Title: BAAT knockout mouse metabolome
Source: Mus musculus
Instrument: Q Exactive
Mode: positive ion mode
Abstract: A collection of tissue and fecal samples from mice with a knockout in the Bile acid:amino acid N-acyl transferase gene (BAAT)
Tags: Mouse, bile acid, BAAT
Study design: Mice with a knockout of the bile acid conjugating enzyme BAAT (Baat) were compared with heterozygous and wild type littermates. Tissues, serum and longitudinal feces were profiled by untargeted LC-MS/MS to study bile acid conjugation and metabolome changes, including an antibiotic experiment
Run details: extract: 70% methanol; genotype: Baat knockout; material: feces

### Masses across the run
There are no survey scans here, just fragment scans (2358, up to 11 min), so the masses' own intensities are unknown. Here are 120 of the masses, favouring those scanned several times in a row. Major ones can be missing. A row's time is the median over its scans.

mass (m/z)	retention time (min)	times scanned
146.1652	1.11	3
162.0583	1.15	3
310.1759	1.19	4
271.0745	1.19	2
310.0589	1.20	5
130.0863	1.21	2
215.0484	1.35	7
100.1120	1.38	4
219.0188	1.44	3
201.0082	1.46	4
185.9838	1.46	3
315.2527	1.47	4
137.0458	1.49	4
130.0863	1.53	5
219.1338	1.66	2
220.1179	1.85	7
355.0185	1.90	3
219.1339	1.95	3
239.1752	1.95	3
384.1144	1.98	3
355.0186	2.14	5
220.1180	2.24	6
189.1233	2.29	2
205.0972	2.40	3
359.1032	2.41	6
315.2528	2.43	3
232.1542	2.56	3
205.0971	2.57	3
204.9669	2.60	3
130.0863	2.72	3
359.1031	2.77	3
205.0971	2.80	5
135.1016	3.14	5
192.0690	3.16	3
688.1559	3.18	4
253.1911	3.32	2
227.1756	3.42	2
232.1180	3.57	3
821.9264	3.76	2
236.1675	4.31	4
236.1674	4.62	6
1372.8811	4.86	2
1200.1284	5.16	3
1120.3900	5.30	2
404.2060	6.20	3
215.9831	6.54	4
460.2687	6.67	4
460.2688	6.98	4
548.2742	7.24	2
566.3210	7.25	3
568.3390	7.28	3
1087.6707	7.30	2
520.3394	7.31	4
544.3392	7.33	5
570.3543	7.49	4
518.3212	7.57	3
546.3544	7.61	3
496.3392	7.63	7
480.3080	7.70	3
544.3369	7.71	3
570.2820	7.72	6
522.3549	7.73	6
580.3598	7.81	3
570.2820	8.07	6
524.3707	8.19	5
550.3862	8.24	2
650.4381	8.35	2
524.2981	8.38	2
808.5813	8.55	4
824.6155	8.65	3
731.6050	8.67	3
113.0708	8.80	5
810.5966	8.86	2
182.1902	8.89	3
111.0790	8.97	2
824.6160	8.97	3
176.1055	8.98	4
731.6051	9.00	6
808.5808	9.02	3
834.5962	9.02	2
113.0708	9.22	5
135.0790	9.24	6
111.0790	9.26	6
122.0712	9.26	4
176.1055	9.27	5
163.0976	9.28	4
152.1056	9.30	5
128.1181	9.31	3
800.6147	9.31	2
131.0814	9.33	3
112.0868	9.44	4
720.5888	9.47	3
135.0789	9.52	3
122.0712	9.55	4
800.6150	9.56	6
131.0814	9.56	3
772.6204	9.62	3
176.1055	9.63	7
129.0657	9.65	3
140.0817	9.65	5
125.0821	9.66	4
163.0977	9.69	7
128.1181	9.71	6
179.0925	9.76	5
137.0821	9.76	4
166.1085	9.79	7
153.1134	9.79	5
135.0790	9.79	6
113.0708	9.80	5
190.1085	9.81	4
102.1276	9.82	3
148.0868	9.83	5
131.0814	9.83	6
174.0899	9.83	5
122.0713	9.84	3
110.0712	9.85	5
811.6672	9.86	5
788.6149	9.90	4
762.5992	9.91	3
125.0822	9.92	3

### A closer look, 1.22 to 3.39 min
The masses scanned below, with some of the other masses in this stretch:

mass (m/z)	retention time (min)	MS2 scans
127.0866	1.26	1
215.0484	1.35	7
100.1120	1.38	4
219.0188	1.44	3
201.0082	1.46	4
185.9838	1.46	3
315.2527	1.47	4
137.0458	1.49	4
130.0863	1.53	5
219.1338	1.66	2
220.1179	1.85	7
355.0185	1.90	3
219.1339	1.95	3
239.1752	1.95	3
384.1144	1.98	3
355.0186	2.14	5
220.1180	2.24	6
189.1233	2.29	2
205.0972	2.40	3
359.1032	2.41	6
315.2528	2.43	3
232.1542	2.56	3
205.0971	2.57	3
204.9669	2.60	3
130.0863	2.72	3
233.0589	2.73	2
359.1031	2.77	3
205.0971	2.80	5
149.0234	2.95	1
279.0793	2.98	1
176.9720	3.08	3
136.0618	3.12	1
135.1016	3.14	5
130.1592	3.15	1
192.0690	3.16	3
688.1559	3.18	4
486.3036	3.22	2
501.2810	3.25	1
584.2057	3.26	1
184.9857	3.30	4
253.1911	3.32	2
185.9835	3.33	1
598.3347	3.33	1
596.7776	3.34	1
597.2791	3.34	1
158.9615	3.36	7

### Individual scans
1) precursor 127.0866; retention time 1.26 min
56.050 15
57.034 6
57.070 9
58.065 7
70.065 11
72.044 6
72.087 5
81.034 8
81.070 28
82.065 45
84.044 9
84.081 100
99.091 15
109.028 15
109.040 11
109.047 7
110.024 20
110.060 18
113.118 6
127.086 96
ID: C6H11N2O+; most likely C6H10N2O as [M+H]+. No structure assigned. (p = 0.79).
Annotated peaks:
m/z 56.050 C3H6N+ (C3H5NO lost)
m/z 57.034 C3H5O+ (C3H6N2 lost)
m/z 57.070 C4H9+ (C2H2N2O lost)
m/z 58.065 C3H8N+ (C3H3NO lost)
m/z 70.065 C4H8N+ (C2H3NO lost)
m/z 72.044 C3H6NO+ (C3H5N lost)
m/z 81.034 C5H5O+ (CH6N2 lost)
m/z 82.065 C5H8N+ (CH3NO lost)
m/z 84.044 C4H6NO+ (C2H5N lost)
m/z 84.081 C5H10N+ (HNCO lost)
m/z 99.091 C5H11N2+ (CO lost)
m/z 110.060 C6H8NO+ (NH3 lost)
m/z 127.086 C6H11N2O+ precursor
Candidates for C6H10N2O [M+H]+, with the chance of each:
C=CC1NC(=O)NC1C (in silico) 11%
5,6-dimethyl-3,4-dihydro-1H-pyrimidin-2-one, CC1=C(C)NC(=O)NC1 7%
4-ethyl-5,6-dihydro-1H-pyrimidin-2-one, CCC1=NC(=O)NCC1 5%
3,3a,4,5,6,6a-hexahydro-1H-cyclopenta[d]imidazol-2-one, O=C1NC2CCCC2N1 5%
not listed 72%

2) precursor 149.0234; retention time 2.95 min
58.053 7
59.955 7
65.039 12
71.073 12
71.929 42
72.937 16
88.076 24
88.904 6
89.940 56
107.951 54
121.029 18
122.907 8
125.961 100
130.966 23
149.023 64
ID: Tentative composition C8H5O3+. Possibly formed in the source. Much of the strong signal is not assigned to this ion.

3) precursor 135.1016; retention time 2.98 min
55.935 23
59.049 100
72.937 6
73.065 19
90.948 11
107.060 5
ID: Likely Diglyme, COCCOCCOC (C6H14O3, [M+H]+). (p = 0.73). Likely class: Organooxygen compounds.
Annotated peaks:
m/z 59.049 C3H7O+ (C3H8O2 lost)
m/z 73.065 C4H9O+ (C2H6O2 lost)
Candidates for C6H14O3 [M+H]+, with the chance of each:
Diglyme, COCCOCCOC 73%
not listed 27%

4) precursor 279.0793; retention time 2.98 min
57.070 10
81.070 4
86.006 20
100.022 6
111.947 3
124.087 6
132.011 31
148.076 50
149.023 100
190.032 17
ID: Likely O=C(O)C1CSC(Cc2c[nH]c3ccc(O)cc23)N1 (C13H14N2O3S, [M+H]+). (p = 0.71). Likely class: Carboxylic acids and derivatives.
Annotated peaks:
m/z 57.070 C4H9+
m/z 86.006 C3H4NS+
m/z 100.022 C4H6NS+
m/z 132.011 C4H6NO2S+ from *C1NC(C(=O)O)CS1
m/z 148.076 C9H10NO+ from *Cc1c[nH]c2ccc(O)cc12
m/z 149.023 C8H5O3+
m/z 190.032 C10H8NOS+ (C3H7NO2 lost)
Candidates for C13H14N2O3S [M+H]+, with the chance of each:
O=C(O)C1CSC(Cc2c[nH]c3ccc(O)cc23)N1 71%
not listed 29%

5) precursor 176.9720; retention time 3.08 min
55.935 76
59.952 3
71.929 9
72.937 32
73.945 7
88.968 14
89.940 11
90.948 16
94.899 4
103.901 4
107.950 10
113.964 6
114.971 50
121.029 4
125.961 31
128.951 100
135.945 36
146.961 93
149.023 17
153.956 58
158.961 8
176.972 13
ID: Reads as inorganic or metal-containing ion. (p = 0.80)

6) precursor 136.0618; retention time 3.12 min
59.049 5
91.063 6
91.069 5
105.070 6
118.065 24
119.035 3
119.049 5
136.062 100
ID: Tentative composition C5H6N5+.

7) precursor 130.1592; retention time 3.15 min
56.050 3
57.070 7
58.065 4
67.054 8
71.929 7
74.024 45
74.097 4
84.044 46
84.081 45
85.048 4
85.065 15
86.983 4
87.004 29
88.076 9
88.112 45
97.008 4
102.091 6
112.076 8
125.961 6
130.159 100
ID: Tentative composition C8H20N+.

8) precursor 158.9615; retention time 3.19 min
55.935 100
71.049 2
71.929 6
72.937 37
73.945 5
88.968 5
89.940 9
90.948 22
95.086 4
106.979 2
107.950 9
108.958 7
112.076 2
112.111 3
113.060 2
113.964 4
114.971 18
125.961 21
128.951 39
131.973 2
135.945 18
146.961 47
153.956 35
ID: Reads as salt cluster ion. (p = 0.80)

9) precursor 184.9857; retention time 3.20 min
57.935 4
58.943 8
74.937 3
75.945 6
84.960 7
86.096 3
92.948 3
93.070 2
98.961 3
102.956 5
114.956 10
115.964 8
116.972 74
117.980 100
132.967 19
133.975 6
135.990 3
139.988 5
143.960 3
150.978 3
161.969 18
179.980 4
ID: Reads as inorganic or metal-containing ion. (p = 0.80)

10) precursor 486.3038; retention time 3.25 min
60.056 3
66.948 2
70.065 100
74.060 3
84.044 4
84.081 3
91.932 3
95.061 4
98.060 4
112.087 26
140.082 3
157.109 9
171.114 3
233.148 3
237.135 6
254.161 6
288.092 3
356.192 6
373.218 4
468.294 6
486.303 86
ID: C21H40N7O6+; most likely C21H39N7O6 as [M+H]+. No structure assigned. (p = 0.88).
Annotated peaks:
m/z 70.065 C4H8N+
m/z 98.060 C5H8NO+
m/z 112.087 C5H10N3+
m/z 157.109 C6H13N4O+
m/z 237.135 C11H17N4O2+
m/z 254.161 C11H20N5O2+
m/z 356.192 C15H26N5O5+
m/z 468.294 C21H38N7O5+ (H2O lost)
m/z 486.303 C21H40N7O6+ precursor
Candidates for C21H39N7O6 [M+H]+, with the chance of each:
CCC(C)C(NC(=O)C(NC(=O)C1CCCN1C(=O)C(N)CCCNC(=N)N)C(C)O)C(=O)O (in silico) 9%
CC(C)CC(NC(=O)C(NC(=O)C1CCCN1C(=O)C(N)CCCNC(=N)N)C(C)O)C(=O)O (in silico) 7%
not listed 84%

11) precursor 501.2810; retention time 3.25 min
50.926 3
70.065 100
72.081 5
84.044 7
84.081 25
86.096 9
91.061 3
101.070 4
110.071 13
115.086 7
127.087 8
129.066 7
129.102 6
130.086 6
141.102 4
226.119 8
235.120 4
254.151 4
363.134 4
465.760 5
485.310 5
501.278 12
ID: Tentative composition C25H37N6O5+. Another ion of the same compound would help confirm this. (p = 0.73).
Annotated peaks:
m/z 70.065 C4H8N+
m/z 72.081 C4H10N+
m/z 84.044 C4H6NO+
m/z 84.081 C5H10N+
m/z 86.096 C5H12N+
m/z 110.071 C5H8N3+
m/z 115.086 C5H11N2O+
m/z 127.087 C6H11N2O+
m/z 129.066 C5H9N2O2+
m/z 129.102 C6H13N2O+
m/z 130.086 C6H12NO2+
m/z 141.102 C7H13N2O+
m/z 226.119 C10H16N3O3+
m/z 501.278 C25H37N6O5+ precursor

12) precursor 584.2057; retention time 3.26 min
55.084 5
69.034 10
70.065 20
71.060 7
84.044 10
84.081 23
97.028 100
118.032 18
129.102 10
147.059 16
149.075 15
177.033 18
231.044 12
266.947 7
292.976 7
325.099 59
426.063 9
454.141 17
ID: C21H38N5O10S2+; most likely C21H37N5O10S2 as [M+H]+. No structure assigned. This scan alone may not settle the call. (p = 0.81).
Annotated peaks:
m/z 69.034 C4H5O+
m/z 70.065 C4H8N+
m/z 71.060 C3H7N2+
m/z 84.044 C4H6NO+
m/z 84.081 C5H10N+
m/z 97.028 C5H5O2+
m/z 118.032 C4H8NOS+
m/z 129.102 C6H13N2O+
m/z 147.059 C5H11N2OS+
m/z 149.075 C5H13N2OS+
m/z 266.947 C3H7O10S2+
m/z 426.063 C13H20N3O9S2+
m/z 454.141 C15H28N5O7S2+
Candidates for C21H37N5O10S2 [M+H]+, with the chance of each:
CC(C)(CO)C(O)C(=O)NCCC(=O)NCCSSCC(NC(=O)CCC(N)C(=O)O)C(=O)NCC(=O)O (in silico) 16%
not listed 84%

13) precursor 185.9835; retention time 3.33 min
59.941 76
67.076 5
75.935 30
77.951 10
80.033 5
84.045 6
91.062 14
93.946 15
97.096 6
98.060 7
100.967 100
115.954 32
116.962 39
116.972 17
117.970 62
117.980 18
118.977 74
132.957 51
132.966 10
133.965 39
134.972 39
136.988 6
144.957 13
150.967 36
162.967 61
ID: Reads as inorganic or metal-containing ion. (p = 0.80)

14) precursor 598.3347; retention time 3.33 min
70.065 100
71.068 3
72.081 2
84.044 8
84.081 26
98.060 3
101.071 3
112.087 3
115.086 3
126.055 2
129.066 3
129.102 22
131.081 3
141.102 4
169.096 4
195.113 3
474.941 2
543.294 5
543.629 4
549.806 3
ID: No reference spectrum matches. No formula scored well. By mass alone: 129.102 C6H13N2O+, 84.081 C5H10N+, 84.044 C4H6NO+, 70.065 C4H8N+. Possible markers: 84.081 (lysine or pipecolate immonium), 70.065 (proline immonium).

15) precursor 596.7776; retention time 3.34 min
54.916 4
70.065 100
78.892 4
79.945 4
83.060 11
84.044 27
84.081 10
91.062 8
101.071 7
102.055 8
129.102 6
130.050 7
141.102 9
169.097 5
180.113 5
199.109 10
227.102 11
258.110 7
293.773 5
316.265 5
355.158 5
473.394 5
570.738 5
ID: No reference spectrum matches. No formula scored well. By mass alone: 141.102 C7H13N2O+, 130.050 C5H8NO3+, 129.102 C6H13N2O+, 102.055 C4H8NO2+, 101.071 C4H9N2O+, 84.081 C5H10N+, 84.044 C4H6NO+, 83.060 C4H7N2+, 70.065 C4H8N+. Possible markers: 84.044 (glutamate or glutamine fragment), 70.065 (proline immonium).

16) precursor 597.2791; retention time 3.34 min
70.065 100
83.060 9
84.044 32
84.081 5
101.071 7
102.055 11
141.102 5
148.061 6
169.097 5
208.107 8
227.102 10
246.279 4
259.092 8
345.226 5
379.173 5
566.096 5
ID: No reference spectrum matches. No formula scored well. By mass alone: 169.097 C8H13N2O2+, 102.055 C4H8NO2+, 101.071 C4H9N2O+, 84.081 C5H10N+, 84.044 C4H6NO+, 83.060 C4H7N2+, 70.065 C4H8N+. Possible markers: 84.044 (glutamate or glutamine fragment), 70.065 (proline immonium).

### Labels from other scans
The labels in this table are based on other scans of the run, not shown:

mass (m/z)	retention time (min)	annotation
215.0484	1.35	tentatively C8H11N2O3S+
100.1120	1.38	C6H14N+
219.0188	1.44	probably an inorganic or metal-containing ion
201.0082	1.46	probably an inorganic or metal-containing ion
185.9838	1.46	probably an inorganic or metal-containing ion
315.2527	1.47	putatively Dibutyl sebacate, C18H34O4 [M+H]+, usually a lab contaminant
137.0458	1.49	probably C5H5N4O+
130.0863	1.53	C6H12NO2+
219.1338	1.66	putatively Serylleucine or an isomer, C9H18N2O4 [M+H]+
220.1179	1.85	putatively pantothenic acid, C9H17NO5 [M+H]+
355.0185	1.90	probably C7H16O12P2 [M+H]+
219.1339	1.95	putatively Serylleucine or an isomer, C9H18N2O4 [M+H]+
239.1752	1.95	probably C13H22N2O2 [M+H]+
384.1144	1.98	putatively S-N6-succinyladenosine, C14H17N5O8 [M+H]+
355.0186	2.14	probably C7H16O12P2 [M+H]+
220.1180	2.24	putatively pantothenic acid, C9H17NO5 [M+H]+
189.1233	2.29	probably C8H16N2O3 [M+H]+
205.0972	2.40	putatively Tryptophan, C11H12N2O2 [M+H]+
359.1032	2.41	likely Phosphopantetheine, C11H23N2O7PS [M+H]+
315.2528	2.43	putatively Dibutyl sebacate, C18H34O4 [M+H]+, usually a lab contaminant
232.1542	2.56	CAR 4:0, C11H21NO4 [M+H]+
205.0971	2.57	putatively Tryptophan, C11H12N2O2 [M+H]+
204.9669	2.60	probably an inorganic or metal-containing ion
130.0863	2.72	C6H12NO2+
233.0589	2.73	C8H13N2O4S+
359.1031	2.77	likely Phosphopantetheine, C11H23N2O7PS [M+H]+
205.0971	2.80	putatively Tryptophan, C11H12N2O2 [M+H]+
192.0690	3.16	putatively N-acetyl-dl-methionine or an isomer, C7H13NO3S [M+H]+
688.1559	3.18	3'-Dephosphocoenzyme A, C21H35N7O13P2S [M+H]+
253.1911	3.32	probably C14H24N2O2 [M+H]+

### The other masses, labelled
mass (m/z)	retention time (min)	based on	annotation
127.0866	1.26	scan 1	probably C6H10N2O [M+H]+
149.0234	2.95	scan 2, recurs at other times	tentatively C8H5O3+ (the spectrum may be mixed) (perhaps background, or a peak's tail)
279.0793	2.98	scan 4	likely O=C(O)C1CSC(Cc2c[nH]c3ccc(O)cc23)N1, C13H14N2O3S [M+H]+
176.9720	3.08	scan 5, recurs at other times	probably an inorganic or metal-containing ion (perhaps background, or a peak's tail)
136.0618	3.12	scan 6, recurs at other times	tentatively C5H6N5+ (perhaps background, or a peak's tail)
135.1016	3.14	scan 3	likely Diglyme, C6H14O3 [M+H]+, usually a lab contaminant
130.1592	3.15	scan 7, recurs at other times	tentatively C8H20N+ (perhaps background, or a peak's tail)
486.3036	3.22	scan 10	probably C21H39N7O6 [M+H]+
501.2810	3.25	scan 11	tentatively C25H37N6O5+
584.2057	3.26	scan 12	probably C21H37N5O10S2 [M+H]+
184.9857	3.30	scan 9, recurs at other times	probably an inorganic or metal-containing ion (perhaps background, or a peak's tail)
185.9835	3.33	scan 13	probably an inorganic or metal-containing ion
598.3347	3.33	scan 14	unassigned
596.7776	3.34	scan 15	unassigned
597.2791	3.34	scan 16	unassigned
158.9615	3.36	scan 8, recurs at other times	probably a salt cluster ion (perhaps background, or a peak's tail)